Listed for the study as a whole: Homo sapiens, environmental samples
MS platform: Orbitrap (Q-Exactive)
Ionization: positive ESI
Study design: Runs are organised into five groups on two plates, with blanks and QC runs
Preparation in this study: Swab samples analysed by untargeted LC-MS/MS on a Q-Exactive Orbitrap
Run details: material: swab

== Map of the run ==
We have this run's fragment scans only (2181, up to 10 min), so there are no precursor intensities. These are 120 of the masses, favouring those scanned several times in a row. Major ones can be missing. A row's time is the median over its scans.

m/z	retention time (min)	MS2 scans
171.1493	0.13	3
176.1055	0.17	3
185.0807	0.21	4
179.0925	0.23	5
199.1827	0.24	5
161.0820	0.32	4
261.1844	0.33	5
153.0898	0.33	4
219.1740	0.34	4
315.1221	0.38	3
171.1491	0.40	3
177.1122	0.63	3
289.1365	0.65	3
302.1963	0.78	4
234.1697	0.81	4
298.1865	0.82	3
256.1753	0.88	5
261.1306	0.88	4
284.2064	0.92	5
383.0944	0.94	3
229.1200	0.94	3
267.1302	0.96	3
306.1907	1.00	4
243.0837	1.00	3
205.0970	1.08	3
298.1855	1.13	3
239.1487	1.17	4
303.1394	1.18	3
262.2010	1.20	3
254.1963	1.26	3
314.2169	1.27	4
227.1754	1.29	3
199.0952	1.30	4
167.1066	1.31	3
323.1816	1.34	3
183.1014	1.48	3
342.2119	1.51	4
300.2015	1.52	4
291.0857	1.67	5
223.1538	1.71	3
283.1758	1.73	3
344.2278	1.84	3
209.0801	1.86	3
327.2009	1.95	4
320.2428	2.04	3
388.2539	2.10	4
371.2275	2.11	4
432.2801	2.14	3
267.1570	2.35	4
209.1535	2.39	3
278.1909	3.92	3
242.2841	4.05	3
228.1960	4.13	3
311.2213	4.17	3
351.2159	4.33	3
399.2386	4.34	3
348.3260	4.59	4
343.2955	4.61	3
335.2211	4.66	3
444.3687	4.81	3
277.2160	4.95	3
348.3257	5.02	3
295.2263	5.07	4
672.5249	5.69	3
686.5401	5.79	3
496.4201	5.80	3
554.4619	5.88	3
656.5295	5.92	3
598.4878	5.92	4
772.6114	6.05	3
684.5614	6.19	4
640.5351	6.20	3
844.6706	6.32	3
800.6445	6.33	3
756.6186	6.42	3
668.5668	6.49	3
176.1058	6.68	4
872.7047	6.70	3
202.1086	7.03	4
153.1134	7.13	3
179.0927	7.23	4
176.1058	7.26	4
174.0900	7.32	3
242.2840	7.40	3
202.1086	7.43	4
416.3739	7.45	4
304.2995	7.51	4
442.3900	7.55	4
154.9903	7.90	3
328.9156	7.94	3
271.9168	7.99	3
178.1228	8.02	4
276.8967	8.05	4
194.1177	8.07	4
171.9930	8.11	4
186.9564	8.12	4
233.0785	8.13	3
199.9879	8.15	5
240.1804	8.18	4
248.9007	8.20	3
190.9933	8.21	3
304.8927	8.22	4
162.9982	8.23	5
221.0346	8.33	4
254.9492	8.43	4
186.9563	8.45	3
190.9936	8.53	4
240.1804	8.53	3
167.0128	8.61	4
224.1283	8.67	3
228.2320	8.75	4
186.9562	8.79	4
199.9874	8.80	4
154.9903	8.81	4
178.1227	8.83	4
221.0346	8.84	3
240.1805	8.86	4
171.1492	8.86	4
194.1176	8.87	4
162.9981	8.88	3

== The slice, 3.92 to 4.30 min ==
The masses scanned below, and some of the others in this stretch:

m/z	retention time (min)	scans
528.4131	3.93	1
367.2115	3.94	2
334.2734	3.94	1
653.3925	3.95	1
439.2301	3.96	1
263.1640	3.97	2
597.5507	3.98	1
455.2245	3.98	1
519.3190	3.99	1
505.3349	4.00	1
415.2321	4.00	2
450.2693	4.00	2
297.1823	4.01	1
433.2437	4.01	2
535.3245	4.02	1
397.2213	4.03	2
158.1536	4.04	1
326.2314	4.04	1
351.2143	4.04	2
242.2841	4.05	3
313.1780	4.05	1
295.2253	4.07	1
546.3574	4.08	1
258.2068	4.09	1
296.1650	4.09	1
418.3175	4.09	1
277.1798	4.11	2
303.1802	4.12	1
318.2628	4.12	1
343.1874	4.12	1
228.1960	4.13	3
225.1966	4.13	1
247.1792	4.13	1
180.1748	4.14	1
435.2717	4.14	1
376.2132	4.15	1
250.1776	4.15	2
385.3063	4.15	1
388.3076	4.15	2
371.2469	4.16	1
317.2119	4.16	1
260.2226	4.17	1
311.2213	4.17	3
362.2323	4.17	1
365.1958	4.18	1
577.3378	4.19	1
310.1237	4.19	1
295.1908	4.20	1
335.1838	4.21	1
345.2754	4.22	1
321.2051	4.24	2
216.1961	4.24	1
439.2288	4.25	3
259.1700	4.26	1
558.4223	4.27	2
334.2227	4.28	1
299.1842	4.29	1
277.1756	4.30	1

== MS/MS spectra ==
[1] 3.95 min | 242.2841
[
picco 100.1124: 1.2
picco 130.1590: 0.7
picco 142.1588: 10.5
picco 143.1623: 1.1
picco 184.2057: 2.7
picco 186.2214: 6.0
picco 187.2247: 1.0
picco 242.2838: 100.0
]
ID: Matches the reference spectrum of Tetrabutylammonium. Formula C16H36N, ion [M]+, structure CCCC[N+](CCCC)(CCCC)CCCC. Regioisomers cannot be ruled out by MS2. (Organonitrogen compounds).
Peaks: 242.2838 precursor | 186.2214 C12H28N+ (loss of C4H8) | 184.2057 C12H26N+ (loss of C4H10) | 142.1588 C9H20N+ | 130.1590 C8H20N+ | 100.1124 C6H14N+

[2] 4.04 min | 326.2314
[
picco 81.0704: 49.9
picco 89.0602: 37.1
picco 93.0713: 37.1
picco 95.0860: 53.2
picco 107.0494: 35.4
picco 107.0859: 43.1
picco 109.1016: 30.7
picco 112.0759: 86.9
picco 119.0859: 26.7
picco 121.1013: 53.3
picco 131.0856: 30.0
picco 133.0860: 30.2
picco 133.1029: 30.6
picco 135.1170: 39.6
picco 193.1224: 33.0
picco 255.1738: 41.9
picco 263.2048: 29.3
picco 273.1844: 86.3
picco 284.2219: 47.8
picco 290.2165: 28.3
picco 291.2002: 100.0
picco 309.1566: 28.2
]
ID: Ion formula C18H32NO4+; adduct and structure open.
Peaks: 284.2219 C16H30NO3+ (loss of C2H2O) | 273.1844 C18H25O2+ (loss of 2 H2O + NH3) | 255.1738 C18H23O+ | 193.1224 C12H17O2+ | 135.1170 C10H15+ | 131.0856 C10H11+ | 121.1013 C9H13+ | 119.0859 C9H11+ | 112.0759 C6H10NO+ | 109.1016 C8H13+ | 107.0859 C8H11+ | 107.0494 C7H7O+ | 95.0860 C7H11+ | 81.0704 C6H9+

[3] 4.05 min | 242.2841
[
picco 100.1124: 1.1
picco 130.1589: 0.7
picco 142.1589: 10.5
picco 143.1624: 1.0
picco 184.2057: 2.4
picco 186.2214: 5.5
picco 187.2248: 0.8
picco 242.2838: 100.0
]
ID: [M]+ of Tetrabutylammonium (C16H36N); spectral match. C(CCC)[N+](CCCC)(CCCC)CCCC Isomers are not excluded. Belongs to Organic nitrogen compounds > Organonitrogen compounds.
Peaks: 242.2838 precursor | 186.2214 C12H28N+ (loss of C4H8) | 184.2057 C12H26N+ (loss of C4H10) | 142.1589 C9H20N+ | 130.1589 C8H20N+ | 100.1124 C6H14N+

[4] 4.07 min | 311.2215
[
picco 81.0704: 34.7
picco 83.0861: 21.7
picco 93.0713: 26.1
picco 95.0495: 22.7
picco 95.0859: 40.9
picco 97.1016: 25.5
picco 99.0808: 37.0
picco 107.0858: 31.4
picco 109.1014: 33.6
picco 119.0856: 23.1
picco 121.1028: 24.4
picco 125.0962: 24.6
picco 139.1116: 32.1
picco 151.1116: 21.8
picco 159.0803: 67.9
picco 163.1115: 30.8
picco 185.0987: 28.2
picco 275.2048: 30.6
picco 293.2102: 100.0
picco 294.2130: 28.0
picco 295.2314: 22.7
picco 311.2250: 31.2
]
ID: Ion formula C18H31O4+; adduct and structure open.
Peaks: 311.2250 precursor | 293.2102 C18H29O3+ (loss of H2O) | 163.1115 C11H15O+ | 159.0803 C11H11O+ | 151.1116 C10H15O+ | 139.1116 C9H15O+ | 125.0962 C8H13O+ | 119.0856 C9H11+ | 109.1014 C8H13+ | 107.0858 C8H11+ | 99.0808 C6H11O+ | 97.1016 C7H13+ | 95.0859 C7H11+ | 95.0495 C6H7O+ | 83.0861 C6H11+ | 81.0704 C6H9+

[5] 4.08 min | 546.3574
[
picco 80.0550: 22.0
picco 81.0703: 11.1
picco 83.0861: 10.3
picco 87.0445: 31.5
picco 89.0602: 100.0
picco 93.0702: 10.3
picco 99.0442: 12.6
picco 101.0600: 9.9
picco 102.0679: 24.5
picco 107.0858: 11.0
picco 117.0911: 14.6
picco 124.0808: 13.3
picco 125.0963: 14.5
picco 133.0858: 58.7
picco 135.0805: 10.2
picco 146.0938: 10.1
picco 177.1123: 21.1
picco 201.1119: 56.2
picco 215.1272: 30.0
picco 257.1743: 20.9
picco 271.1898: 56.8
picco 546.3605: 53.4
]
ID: Fragments with one fitting formula: 125.0963 C8H13O+, 107.0858 C8H11+, 101.0600 C5H9O2+, 93.0702 C7H9+, 89.0602 C4H9O2+, 87.0445 C4H7O2+, 83.0861 C6H11+, 81.0703 C6H9+. Commonly read as 89.0602 (polyethylene glycol unit), though other structures fit. Formula: undetermined. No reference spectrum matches.

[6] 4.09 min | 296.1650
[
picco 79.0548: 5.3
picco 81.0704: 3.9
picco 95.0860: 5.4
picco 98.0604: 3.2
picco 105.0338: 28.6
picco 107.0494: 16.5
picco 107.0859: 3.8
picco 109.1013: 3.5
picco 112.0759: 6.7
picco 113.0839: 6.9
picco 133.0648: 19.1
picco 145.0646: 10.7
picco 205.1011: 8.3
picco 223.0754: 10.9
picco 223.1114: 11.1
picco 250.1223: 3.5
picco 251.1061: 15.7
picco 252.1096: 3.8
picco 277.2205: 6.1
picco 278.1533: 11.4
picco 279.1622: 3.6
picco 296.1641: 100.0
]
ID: Ion formula C19H22NO2+; adduct and structure open.
Peaks: 296.1641 precursor | 279.1622 C19H21NO+• | 278.1533 C19H20NO+ (loss of H2O) | 251.1061 C17H15O2+ (loss of C2H7N) | 250.1223 C17H16NO+ (loss of C2H6O) | 223.1114 C16H15O+ (loss of C3H7NO) | 223.0754 C15H11O2+ (loss of C4H11N) | 205.1011 C16H13+ (loss of C3H9NO2) | 145.0646 C10H9O+ | 133.0648 C9H9O+ | 112.0759 C6H10NO+ | 109.1013 C8H13+ | 107.0859 C8H11+ | 107.0494 C7H7O+ | 105.0338 C7H5O+ | 98.0604 C5H8NO+ | 95.0860 C7H11+ | 81.0704 C6H9+ | 79.0548 C6H7+

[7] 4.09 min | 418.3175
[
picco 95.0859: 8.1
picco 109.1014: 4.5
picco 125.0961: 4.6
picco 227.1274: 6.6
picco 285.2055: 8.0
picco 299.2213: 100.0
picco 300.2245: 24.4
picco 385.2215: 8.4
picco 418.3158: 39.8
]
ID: Fragments with one fitting formula: 95.0859 C7H11+. Tentative formulas, best first: C22H44NO6+, score 0.33. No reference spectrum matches.

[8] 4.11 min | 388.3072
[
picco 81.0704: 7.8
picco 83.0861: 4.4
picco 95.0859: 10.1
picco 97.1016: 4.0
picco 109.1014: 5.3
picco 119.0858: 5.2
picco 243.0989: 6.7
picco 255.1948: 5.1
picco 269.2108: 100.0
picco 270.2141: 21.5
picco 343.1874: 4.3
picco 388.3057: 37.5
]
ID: Best ion formula, uncertain: C21H42NO5+.
Peaks: 388.3057 precursor | 269.2108 C16H29O3+ | 255.1948 C15H27O3+ | 119.0858 C9H11+ | 109.1014 C8H13+ | 97.1016 C7H13+ | 95.0859 C7H11+ | 83.0861 C6H11+ | 81.0704 C6H9+

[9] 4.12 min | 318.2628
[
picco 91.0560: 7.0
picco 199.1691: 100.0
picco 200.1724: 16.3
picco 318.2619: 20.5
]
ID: Tentative formulas, best first: C17H36NO4+, score 0.51. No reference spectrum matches.

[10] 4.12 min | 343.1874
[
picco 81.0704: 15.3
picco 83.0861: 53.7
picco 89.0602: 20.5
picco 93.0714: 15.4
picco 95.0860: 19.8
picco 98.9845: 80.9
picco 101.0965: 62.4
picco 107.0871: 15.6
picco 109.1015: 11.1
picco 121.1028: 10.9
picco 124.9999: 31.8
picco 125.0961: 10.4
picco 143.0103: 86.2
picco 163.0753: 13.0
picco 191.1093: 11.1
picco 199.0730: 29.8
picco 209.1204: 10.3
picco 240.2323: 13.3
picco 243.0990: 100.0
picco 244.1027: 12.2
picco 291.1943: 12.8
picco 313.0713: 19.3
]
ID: [M+H]+ of C14H31O7P; best candidate, uncertain: bis(2-butoxyethyl) 2-hydroxyethyl phosphate, CCCCOCCOP(=O)(OCCO)OCCOCCCC. Class: Organic phosphoric acids and derivatives.
Peaks: 243.0990 C8H20O6P+ | 199.0730 C6H16O5P+ | 163.0753 C10H11O2+ | 143.0103 C2H8O5P+ | 125.0961 C8H13O+ | 124.9999 C2H6O4P+ | 109.1015 C8H13+ | 101.0965 C6H13O+ | 98.9845 H4O4P+ | 95.0860 C7H11+ | 89.0602 C4H9O2+ | 83.0861 C6H11+ | 81.0704 C6H9+
Chance of each structure for C14H31O7P [M+H]+: 58% bis(2-butoxyethyl) 2-hydroxyethyl phosphate, CCCCOCCOP(=O)(OCCO)OCCOCCCC | 5% CCCCOCCOCCOP(=O)(O)OCCOCCCC (in silico) | 37% something else

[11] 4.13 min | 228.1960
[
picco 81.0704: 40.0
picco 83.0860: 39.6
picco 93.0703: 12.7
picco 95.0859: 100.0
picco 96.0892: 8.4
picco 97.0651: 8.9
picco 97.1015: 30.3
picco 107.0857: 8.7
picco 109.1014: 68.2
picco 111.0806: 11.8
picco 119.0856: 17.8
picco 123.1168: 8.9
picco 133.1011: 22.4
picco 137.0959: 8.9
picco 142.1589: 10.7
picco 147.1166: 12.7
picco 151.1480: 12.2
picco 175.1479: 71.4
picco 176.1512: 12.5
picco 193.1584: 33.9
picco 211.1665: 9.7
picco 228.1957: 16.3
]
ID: Ion formula C13H26NO2+; adduct and structure open. Class: Fatty Acyls.
Peaks: 228.1957 precursor | 193.1584 C13H21O+ (loss of H2O + NH3) | 175.1479 C13H19+ (loss of 2 H2O + NH3) | 151.1480 C11H19+ (loss of C2H7NO2) | 147.1166 C11H15+ | 142.1589 C9H20N+ (loss of C4H6O2) | 123.1168 C9H15+ | 119.0856 C9H11+ | 111.0806 C7H11O+ | 109.1014 C8H13+ | 107.0857 C8H11+ | 97.1015 C7H13+ | 97.0651 C6H9O+ | 95.0859 C7H11+ | 93.0703 C7H9+ | 83.0860 C6H11+ | 81.0704 C6H9+

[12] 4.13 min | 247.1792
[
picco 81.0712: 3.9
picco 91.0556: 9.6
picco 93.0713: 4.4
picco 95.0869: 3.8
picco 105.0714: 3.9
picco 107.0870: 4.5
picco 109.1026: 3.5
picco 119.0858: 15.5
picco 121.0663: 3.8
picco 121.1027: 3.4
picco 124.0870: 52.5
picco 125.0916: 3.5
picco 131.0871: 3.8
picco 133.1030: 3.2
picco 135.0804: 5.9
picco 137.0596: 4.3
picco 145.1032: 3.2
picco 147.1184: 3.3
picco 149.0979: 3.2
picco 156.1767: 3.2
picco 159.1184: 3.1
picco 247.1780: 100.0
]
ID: Fragments with one fitting formula: 119.0858 C9H11+. Formula: undetermined. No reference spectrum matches.

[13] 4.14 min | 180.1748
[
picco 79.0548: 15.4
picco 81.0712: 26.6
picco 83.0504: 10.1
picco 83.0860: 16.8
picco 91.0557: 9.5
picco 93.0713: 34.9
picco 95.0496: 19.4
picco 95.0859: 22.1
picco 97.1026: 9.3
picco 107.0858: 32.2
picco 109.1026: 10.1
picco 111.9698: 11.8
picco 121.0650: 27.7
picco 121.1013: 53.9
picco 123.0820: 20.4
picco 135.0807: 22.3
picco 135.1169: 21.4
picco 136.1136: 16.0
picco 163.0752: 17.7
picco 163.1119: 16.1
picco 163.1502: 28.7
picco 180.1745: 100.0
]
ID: Ion formula C12H22N+; adduct and structure open. May be an in-source fragment.

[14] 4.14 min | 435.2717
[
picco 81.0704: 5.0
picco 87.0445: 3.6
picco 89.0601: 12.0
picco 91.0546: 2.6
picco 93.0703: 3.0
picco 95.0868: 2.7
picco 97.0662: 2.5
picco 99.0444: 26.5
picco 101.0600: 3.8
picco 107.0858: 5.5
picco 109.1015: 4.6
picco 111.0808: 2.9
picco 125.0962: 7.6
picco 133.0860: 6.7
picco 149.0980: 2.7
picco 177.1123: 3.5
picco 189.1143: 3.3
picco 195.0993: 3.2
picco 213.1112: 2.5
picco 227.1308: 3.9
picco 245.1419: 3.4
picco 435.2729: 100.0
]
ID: Fragments with one fitting formula: 111.0808 C7H11O+, 109.1015 C8H13+, 107.0858 C8H11+, 101.0600 C5H9O2+, 99.0444 C5H7O2+, 93.0703 C7H9+, 91.0546 C7H7+, 89.0601 C4H9O2+, 87.0445 C4H7O2+, 81.0704 C6H9+. Commonly read as 89.0601 (polyethylene glycol unit), though other structures fit. Formula: undetermined. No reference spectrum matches.

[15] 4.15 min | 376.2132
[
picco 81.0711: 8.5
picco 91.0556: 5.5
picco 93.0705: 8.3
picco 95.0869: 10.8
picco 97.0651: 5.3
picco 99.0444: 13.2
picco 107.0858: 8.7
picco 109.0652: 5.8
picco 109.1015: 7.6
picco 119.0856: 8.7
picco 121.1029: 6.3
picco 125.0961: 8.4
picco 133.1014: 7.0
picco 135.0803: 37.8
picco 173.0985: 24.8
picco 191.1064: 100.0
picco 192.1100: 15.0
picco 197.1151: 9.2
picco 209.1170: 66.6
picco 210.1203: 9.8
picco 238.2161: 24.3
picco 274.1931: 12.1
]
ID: Best ion formula, uncertain: C21H30NO5+.
Peaks: 274.1931 C18H26O2+• | 209.1170 C12H17O3+ | 191.1064 C12H15O2+ | 135.0803 C9H11O+ | 125.0961 C8H13O+ | 119.0856 C9H11+ | 109.1015 C8H13+ | 109.0652 C7H9O+ | 107.0858 C8H11+ | 99.0444 C5H7O2+ | 97.0651 C6H9O+ | 93.0705 C7H9+

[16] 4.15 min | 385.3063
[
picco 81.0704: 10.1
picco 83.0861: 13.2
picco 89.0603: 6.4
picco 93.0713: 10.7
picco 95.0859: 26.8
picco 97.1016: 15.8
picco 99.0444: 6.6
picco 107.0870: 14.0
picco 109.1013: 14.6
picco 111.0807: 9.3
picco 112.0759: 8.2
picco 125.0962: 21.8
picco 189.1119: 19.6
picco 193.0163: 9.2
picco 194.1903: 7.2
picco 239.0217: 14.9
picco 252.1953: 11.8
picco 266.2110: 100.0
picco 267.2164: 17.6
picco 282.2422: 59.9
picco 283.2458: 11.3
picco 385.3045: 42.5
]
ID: Ion formula C21H41N2O4+; adduct and structure open. This scan alone may not settle the call.
Peaks: 385.3045 precursor | 282.2422 C17H32NO2+ | 266.2110 C16H28NO2+ | 252.1953 C15H26NO2+ | 194.1903 C13H24N+ | 189.1119 C9H17O4+ | 125.0962 C8H13O+ | 112.0759 C6H10NO+ | 111.0807 C7H11O+ | 109.1013 C8H13+ | 99.0444 C5H7O2+ | 97.1016 C7H13+ | 95.0859 C7H11+ | 83.0861 C6H11+ | 81.0704 C6H9+

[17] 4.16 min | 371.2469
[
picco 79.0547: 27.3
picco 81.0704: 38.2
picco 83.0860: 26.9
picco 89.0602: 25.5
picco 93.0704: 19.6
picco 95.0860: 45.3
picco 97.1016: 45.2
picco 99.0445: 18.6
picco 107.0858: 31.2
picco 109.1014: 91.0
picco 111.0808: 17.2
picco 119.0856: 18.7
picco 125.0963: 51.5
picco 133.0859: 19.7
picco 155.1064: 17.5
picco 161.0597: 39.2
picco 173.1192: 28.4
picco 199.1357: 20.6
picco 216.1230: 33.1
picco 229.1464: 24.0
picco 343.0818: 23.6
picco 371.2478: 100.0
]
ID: Fragments with one fitting formula: 119.0856 C9H11+, 111.0808 C7H11O+, 109.1014 C8H13+, 107.0858 C8H11+, 99.0445 C5H7O2+, 97.1016 C7H13+, 95.0860 C7H11+, 93.0704 C7H9+, 89.0602 C4H9O2+, 83.0860 C6H11+, 81.0704 C6H9+, 79.0547 C6H7+. Commonly read as 89.0602 (polyethylene glycol unit), though other structures fit. Formula: undetermined. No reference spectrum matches.

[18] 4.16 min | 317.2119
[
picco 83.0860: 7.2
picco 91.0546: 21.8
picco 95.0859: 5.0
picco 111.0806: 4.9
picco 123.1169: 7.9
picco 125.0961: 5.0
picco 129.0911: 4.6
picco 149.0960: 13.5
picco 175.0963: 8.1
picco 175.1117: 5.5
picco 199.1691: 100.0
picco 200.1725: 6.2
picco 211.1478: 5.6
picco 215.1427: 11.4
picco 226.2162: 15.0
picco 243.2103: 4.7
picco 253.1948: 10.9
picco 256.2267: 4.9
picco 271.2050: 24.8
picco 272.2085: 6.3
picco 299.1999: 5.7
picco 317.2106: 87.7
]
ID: Ion C20H29O3+, likely [M+H]+ of C20H28O3; structure open.
Peaks: 317.2106 precursor | 299.1999 C20H27O2+ (loss of H2O) | 271.2050 C19H27O+ (loss of CH2O2) | 253.1948 C19H25+ (loss of CH2O2 + H2O) | 243.2103 C18H27+ (loss of C2H2O3) | 215.1427 C15H19O+ | 211.1478 C16H19+ | 199.1691 C12H23O2+ | 175.1117 C12H15O+ | 149.0960 C10H13O+ | 129.0911 C7H13O2+ | 125.0961 C8H13O+ | 123.1169 C9H15+ | 111.0806 C7H11O+ | 95.0859 C7H11+ | 91.0546 C7H7+ | 83.0860 C6H11+

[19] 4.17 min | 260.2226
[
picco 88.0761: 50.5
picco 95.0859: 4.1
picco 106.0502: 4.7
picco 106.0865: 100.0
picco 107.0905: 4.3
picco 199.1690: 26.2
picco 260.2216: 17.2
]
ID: Likely N,N-bis(2-hydroxyethyl)decanamide, CCCCCCCCCC(=O)N(CCO)CCO (C14H29NO3, [M+H]+). Class: Fatty Acyls.
Peaks: 260.2216 precursor | 199.1690 C12H23O2+ (loss of C2H7NO) | 106.0865 C4H12NO2+ (piece *N(CCO)CCO) | 106.0502 C3H8NO3+ | 95.0859 C7H11+ | 88.0761 C4H10NO+
Chance of each structure for C14H29NO3 [M+H]+: 77% N,N-bis(2-hydroxyethyl)decanamide, CCCCCCCCCC(=O)N(CCO)CCO | 23% something else

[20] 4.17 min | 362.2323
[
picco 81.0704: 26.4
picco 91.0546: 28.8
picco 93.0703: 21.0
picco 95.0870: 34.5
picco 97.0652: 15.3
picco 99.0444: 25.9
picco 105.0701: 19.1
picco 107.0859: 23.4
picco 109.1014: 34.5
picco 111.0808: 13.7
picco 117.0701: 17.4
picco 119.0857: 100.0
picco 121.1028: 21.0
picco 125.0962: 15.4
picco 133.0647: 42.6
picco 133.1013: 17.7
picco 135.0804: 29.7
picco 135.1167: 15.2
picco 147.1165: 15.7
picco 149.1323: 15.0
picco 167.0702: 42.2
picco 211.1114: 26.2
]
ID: Ion C21H32NO4+, likely [M+NH4]+ of C21H28O4; structure open.
Peaks: 167.0702 C9H11O3+ | 149.1323 C11H17+ | 147.1165 C11H15+ | 135.1167 C10H15+ | 135.0804 C9H11O+ | 133.0647 C9H9O+ | 125.0962 C8H13O+ | 119.0857 C9H11+ | 117.0701 C9H9+ | 111.0808 C7H11O+ | 109.1014 C8H13+ | 107.0859 C8H11+ | 105.0701 C8H9+ | 99.0444 C5H7O2+ | 97.0652 C6H9O+ | 93.0703 C7H9+ | 91.0546 C7H7+ | 81.0704 C6H9+

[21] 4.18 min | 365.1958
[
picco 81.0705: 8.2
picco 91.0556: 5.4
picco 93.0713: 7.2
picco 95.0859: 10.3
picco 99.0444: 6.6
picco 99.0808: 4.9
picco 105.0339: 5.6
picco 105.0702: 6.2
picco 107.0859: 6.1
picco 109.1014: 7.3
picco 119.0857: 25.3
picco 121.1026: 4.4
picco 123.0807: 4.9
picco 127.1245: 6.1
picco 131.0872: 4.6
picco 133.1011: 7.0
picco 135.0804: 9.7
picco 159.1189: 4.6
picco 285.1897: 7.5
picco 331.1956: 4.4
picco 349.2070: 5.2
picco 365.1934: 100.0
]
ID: Fragments with one fitting formula: 123.0807 C8H11O+, 119.0857 C9H11+, 109.1014 C8H13+, 107.0859 C8H11+, 105.0702 C8H9+, 99.0808 C6H11O+, 99.0444 C5H7O2+, 95.0859 C7H11+, 81.0705 C6H9+. Formula: undetermined. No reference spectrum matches. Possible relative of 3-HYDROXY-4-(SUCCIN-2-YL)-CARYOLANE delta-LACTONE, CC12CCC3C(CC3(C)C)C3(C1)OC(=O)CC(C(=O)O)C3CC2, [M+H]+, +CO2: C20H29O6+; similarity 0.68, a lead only.

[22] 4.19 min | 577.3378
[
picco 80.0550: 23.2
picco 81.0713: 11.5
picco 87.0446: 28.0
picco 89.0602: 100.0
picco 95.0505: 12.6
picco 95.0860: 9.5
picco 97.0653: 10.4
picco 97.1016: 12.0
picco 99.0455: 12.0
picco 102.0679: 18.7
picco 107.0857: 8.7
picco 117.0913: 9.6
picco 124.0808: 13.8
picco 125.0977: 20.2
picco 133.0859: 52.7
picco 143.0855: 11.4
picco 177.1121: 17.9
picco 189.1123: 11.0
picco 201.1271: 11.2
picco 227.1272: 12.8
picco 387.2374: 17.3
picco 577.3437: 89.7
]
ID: Fragments with one fitting formula: 143.0855 C11H11+, 117.0913 C6H13O2+, 107.0857 C8H11+, 97.1016 C7H13+, 97.0653 C6H9O+, 95.0860 C7H11+, 89.0602 C4H9O2+, 87.0446 C4H7O2+. Commonly read as 89.0602 (polyethylene glycol unit), though other structures fit. Tentative formulas, best first: C32H49O9+, score 0.38. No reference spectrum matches.

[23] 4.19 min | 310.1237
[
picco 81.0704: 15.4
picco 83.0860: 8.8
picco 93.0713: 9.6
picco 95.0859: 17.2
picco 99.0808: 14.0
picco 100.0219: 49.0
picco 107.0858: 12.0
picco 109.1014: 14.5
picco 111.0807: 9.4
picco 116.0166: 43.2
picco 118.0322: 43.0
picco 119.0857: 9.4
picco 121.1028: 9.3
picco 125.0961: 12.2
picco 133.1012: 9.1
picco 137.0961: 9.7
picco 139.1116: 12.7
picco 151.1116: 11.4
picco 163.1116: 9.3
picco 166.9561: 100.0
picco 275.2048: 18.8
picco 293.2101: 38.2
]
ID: Fragments with one fitting formula: 119.0857 C9H11+, 111.0807 C7H11O+, 109.1014 C8H13+, 107.0858 C8H11+, 99.0808 C6H11O+, 95.0859 C7H11+, 83.0860 C6H11+, 81.0704 C6H9+. Formula: undetermined. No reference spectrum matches.

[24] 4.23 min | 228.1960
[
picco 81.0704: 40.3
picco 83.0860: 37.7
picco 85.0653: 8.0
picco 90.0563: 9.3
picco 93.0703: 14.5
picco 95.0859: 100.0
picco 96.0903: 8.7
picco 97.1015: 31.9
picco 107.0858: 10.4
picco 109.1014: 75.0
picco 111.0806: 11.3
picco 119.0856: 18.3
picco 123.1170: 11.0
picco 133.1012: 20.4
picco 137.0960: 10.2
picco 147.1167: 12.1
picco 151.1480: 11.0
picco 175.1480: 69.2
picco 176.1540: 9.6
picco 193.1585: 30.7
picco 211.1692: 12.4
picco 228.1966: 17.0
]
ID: Ion formula C13H26NO2+; adduct and structure open. Class: Fatty Acyls.
Peaks: 228.1966 precursor | 211.1692 C13H23O2+ (loss of NH3) | 193.1585 C13H21O+ (loss of H2O + NH3) | 175.1480 C13H19+ (loss of 2 H2O + NH3) | 151.1480 C11H19+ (loss of C2H7NO2) | 147.1167 C11H15+ | 123.1170 C9H15+ | 119.0856 C9H11+ | 111.0806 C7H11O+ | 109.1014 C8H13+ | 107.0858 C8H11+ | 97.1015 C7H13+ | 95.0859 C7H11+ | 93.0703 C7H9+ | 85.0653 C5H9O+ | 83.0860 C6H11+ | 81.0704 C6H9+

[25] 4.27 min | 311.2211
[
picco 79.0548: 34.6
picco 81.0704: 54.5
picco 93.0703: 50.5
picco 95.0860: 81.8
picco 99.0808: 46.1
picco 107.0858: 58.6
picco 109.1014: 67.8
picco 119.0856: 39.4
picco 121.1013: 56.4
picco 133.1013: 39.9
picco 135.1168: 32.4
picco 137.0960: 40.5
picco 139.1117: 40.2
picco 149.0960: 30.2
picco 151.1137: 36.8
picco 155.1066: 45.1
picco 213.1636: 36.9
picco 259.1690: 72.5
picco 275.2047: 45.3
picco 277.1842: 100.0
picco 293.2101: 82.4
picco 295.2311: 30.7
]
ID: Ion formula C18H31O4+; adduct and structure open.
Peaks: 293.2101 C18H29O3+ (loss of H2O) | 259.1690 C17H23O2+ | 213.1636 C16H21+ | 155.1066 C9H15O2+ | 149.0960 C10H13O+ | 139.1117 C9H15O+ | 137.0960 C9H13O+ | 135.1168 C10H15+ | 121.1013 C9H13+ | 119.0856 C9H11+ | 109.1014 C8H13+ | 107.0858 C8H11+ | 99.0808 C6H11O+ | 95.0860 C7H11+ | 93.0703 C7H9+ | 81.0704 C6H9+ | 79.0548 C6H7+

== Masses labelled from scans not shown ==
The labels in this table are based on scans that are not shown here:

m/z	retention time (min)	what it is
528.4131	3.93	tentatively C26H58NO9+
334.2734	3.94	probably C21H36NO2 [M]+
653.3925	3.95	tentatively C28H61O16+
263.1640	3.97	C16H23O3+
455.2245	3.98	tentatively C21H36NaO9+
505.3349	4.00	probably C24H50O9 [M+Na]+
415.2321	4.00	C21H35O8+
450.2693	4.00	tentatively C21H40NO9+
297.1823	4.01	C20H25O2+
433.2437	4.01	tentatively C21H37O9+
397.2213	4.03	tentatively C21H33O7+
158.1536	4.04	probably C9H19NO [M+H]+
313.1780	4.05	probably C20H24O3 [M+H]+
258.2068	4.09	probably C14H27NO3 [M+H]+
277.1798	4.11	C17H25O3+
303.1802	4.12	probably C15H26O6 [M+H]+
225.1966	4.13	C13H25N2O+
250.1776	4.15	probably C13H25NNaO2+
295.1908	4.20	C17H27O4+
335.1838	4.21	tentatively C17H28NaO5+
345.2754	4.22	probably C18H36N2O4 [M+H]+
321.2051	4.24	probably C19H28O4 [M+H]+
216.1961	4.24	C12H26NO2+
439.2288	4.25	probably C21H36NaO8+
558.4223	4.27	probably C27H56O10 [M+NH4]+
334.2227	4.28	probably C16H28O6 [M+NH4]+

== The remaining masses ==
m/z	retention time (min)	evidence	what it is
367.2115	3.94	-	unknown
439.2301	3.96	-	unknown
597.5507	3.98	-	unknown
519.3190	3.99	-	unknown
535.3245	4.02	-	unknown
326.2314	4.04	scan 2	C18H32NO4+
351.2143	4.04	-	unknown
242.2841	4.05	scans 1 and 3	putatively Tetrabutylammonium, C16H36N [M]+, usually a lab contaminant
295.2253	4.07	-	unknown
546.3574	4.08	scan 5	unknown
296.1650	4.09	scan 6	C19H22NO2+
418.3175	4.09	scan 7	unknown
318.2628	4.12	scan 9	unknown
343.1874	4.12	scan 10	tentatively bis(2-butoxyethyl) 2-hydroxyethyl phosphate, C14H31O7P [M+H]+, usually a lab contaminant
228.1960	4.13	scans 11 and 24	C13H26NO2+
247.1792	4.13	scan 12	unknown
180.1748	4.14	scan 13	probably C12H22N+
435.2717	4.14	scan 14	unknown
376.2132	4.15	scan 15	tentatively C21H30NO5+
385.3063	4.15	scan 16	probably C21H41N2O4+
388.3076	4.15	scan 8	tentatively C21H42NO5+
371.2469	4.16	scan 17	unknown
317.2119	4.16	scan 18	probably C20H28O3 [M+H]+
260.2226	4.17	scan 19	likely N,N-bis(2-hydroxyethyl)decanamide, C14H29NO3 [M+H]+, usually a lab contaminant
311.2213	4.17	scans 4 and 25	C18H31O4+
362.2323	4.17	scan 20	probably C21H28O4 [M+NH4]+
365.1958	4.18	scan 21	unknown
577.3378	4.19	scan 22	unknown
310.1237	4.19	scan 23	unknown
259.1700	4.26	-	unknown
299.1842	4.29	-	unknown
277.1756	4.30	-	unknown